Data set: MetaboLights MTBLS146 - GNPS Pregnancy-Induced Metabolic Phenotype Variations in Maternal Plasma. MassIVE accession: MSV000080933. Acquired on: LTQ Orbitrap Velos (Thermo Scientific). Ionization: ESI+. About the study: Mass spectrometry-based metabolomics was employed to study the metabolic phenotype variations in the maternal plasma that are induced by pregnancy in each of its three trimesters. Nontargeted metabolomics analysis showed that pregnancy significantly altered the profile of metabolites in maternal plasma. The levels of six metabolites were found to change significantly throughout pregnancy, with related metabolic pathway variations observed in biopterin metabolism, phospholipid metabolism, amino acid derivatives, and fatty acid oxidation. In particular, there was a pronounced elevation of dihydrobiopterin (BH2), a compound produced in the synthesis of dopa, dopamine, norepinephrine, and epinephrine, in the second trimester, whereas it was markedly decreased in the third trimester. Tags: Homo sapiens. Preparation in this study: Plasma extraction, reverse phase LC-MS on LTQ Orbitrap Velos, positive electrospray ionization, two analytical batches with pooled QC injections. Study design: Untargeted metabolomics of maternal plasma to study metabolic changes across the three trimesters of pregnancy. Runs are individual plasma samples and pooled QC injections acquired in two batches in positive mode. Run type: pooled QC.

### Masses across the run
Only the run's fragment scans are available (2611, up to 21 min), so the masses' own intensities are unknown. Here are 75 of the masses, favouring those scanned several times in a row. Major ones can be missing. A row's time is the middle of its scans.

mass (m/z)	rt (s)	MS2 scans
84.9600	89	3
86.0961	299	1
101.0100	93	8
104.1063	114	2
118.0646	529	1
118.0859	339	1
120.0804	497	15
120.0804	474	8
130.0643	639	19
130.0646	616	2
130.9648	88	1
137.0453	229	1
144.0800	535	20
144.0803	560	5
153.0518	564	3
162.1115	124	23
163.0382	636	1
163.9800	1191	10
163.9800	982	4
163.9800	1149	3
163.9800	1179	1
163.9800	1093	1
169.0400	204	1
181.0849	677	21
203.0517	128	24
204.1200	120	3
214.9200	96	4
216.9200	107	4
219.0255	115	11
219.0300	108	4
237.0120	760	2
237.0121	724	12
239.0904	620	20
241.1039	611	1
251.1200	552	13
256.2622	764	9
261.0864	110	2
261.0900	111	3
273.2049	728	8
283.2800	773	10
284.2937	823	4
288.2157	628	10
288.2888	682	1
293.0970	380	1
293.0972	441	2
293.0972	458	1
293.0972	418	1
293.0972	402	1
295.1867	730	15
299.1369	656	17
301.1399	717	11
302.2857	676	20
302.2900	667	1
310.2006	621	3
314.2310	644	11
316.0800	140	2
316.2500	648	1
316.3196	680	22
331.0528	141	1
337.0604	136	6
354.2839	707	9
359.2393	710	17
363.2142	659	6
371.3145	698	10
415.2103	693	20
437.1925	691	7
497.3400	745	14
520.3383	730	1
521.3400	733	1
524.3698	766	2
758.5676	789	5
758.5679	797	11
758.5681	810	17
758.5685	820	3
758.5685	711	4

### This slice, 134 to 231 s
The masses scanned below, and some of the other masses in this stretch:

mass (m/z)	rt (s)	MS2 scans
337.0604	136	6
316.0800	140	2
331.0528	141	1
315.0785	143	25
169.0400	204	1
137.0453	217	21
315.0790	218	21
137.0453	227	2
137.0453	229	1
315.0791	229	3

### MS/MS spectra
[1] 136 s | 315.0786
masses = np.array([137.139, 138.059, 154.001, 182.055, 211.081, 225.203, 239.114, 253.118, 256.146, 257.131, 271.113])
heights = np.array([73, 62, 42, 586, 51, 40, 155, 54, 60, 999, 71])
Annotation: Ion formula probably C10H16N2NaO8+. A better scan would help confirm this. Some main peaks are unassigned, so the spectrum may be mixed.

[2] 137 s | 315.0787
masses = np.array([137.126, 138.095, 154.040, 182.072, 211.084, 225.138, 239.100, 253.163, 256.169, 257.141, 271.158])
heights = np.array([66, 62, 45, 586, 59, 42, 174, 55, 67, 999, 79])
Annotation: Ion formula probably C10H16N2NaO8+. A better scan would help confirm this. Some main peaks are unassigned, so the spectrum may be mixed.

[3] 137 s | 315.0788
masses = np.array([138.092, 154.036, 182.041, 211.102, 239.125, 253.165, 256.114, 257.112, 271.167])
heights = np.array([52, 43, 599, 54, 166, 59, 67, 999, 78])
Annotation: Ion formula probably C10H16N2NaO8+. A better scan would help confirm this. Some main peaks are unassigned, so the spectrum may be mixed.

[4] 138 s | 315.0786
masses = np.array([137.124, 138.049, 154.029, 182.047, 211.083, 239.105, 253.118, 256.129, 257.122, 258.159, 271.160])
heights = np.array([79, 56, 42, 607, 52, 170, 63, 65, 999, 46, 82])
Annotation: Ion formula probably C10H16N2NaO8+. Some main peaks are unassigned, so the spectrum may be mixed.

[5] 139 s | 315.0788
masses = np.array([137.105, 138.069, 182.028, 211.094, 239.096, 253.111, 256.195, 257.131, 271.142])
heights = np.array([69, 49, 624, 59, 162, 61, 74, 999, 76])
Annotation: Ion formula C10H16N2NaO8+; adduct and structure open. A better scan would help confirm this. Some main peaks are unassigned, so the spectrum may be mixed.

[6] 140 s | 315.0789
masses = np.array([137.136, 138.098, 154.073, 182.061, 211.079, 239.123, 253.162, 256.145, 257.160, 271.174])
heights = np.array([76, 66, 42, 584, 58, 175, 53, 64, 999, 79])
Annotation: Ion formula probably C10H16N2NaO8+. A better scan would help confirm this. Some main peaks are unassigned, so the spectrum may be mixed.

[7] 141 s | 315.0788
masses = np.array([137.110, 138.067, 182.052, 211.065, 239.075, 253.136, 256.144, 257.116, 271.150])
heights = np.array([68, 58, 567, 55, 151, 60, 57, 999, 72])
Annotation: Ion formula probably C10H16N2NaO8+. A better scan would help confirm this. Some main peaks are unassigned, so the spectrum may be mixed.

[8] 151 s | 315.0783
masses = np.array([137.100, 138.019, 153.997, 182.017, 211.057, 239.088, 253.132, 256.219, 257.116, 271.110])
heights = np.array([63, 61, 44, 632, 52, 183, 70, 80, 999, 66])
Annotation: Ion formula probably C10H16N2NaO8+. A better scan would help confirm this. Some main peaks are unassigned, so the spectrum may be mixed.

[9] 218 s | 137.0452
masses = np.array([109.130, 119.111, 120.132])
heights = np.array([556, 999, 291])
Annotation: Ion formula probably C5H5N4O+. A better scan would help confirm this. Some main peaks are unassigned, so the spectrum may be mixed.

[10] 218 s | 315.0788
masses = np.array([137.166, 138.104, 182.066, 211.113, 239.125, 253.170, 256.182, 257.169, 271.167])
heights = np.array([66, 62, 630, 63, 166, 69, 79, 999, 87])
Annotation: Ion formula probably C10H16N2NaO8+. A better scan would help confirm this. Some main peaks are unassigned, so the spectrum may be mixed.

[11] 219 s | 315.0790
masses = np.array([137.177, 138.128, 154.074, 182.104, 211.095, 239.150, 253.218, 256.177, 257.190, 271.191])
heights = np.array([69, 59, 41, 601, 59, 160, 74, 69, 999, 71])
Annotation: Ion formula probably C10H16N2NaO8+. A better scan would help confirm this. Some main peaks are unassigned, so the spectrum may be mixed.

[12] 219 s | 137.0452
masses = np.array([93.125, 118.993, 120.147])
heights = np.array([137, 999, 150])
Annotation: Ion formula probably C4H9O5+. A better scan would help confirm this. Some main peaks are unassigned, so the spectrum may be mixed.

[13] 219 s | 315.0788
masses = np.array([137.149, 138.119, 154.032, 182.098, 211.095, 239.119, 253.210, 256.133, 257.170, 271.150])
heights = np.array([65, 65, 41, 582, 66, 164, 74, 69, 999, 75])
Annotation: Ion formula probably C10H16N2NaO8+. A better scan would help confirm this. Some main peaks are unassigned, so the spectrum may be mixed.

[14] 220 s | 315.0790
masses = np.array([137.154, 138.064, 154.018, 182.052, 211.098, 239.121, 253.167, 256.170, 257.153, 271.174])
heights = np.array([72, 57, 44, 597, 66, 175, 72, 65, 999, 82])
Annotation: Ion formula probably C10H16N2NaO8+. A better scan would help confirm this. Some main peaks are unassigned, so the spectrum may be mixed.

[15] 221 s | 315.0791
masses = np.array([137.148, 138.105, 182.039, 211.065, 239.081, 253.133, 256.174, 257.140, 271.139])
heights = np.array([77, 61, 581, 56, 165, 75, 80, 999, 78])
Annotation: Ion formula probably C10H16N2NaO8+. A better scan would help confirm this. Some main peaks are unassigned, so the spectrum may be mixed.

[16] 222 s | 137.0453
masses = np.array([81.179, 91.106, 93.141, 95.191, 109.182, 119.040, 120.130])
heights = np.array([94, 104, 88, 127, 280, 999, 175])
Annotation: Ion formula probably C5H5N4O+. A better scan would help confirm this. Some main peaks are unassigned, so the spectrum may be mixed.

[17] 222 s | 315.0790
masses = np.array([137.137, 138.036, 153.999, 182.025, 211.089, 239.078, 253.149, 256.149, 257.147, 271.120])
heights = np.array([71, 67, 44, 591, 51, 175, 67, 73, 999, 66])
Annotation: Ion formula probably C10H16N2NaO8+. A better scan would help confirm this. Some main peaks are unassigned, so the spectrum may be mixed.

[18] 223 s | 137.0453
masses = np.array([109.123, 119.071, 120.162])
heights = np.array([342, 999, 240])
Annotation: Ion formula probably C4H9O5+. A better scan would help confirm this. Some main peaks are unassigned, so the spectrum may be mixed.

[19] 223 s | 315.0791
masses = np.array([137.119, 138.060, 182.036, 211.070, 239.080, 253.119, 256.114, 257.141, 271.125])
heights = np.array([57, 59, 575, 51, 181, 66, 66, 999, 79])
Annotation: Ion formula probably C10H16N2NaO8+. A better scan would help confirm this. Some main peaks are unassigned, so the spectrum may be mixed.

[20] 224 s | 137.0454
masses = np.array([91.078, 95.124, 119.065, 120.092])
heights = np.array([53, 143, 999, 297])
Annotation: Ion formula probably C4H9O5+. A better scan would help confirm this. Some main peaks are unassigned, so the spectrum may be mixed.

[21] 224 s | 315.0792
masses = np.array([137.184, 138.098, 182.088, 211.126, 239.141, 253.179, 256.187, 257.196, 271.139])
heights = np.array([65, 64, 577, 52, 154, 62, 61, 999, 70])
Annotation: Ion formula probably C10H16N2NaO8+. A better scan would help confirm this. Some main peaks are unassigned, so the spectrum may be mixed.

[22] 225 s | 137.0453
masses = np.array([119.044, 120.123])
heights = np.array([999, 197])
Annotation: Ion formula probably C5H5N4O+. A better scan would help confirm this. Some main peaks are unassigned, so the spectrum may be mixed.

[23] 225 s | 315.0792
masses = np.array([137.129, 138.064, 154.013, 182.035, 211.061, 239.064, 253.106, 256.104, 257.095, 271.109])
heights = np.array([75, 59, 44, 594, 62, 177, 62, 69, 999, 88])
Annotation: Ion formula probably C10H16N2NaO8+. A better scan would help confirm this. Some main peaks are unassigned, so the spectrum may be mixed.

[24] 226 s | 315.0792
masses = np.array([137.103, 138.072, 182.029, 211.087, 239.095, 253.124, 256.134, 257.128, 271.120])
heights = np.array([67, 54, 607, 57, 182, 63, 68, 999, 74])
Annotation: Ion formula probably C10H16N2NaO8+. A better scan would help confirm this. Some main peaks are unassigned, so the spectrum may be mixed.

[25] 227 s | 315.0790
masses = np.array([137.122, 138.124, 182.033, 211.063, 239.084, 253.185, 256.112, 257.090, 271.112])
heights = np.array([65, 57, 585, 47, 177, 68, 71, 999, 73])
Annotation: Ion formula probably C10H16N2NaO8+. A better scan would help confirm this. Some main peaks are unassigned, so the spectrum may be mixed.

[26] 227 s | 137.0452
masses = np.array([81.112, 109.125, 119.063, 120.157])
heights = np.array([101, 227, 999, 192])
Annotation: Ion formula probably C5H5N4O+. A better scan would help confirm this. Some main peaks are unassigned, so the spectrum may be mixed.

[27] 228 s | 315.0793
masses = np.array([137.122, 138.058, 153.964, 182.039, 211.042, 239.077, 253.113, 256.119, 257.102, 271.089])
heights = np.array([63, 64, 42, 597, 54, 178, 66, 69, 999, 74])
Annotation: Ion formula probably C10H16N2NaO8+. Some main peaks are unassigned, so the spectrum may be mixed.

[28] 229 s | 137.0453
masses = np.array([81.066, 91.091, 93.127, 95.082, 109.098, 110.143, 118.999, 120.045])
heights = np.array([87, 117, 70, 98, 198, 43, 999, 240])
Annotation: Ion formula probably C5H5N4O+. A better scan would help confirm this. Some main peaks are unassigned, so the spectrum may be mixed.

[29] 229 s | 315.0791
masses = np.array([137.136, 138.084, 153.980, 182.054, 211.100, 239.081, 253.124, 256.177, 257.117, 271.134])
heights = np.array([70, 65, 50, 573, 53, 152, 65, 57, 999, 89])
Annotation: Ion formula C10H16N2NaO8+; adduct and structure open. A better scan would help confirm this. Some main peaks are unassigned, so the spectrum may be mixed.

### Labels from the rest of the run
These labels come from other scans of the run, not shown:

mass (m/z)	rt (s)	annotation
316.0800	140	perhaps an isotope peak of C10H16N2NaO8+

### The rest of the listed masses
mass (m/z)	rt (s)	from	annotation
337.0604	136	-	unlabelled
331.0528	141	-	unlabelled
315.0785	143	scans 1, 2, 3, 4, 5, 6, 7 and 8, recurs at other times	tentatively C10H16N2NaO8+ (the spectrum may be mixed) (perhaps background, or a peak's tail)
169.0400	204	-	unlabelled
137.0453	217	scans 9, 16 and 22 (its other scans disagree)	tentatively C5H5N4O+ (the spectrum may be mixed)
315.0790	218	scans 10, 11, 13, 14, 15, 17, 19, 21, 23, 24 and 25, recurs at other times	tentatively C10H16N2NaO8+ (the spectrum may be mixed) (perhaps background, or a peak's tail)
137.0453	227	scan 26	tentatively C5H5N4O+ (the spectrum may be mixed)
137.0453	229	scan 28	tentatively C5H5N4O+ (the spectrum may be mixed)
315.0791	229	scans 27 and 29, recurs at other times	tentatively C10H16N2NaO8+ (the spectrum may be mixed) (perhaps background, or a peak's tail)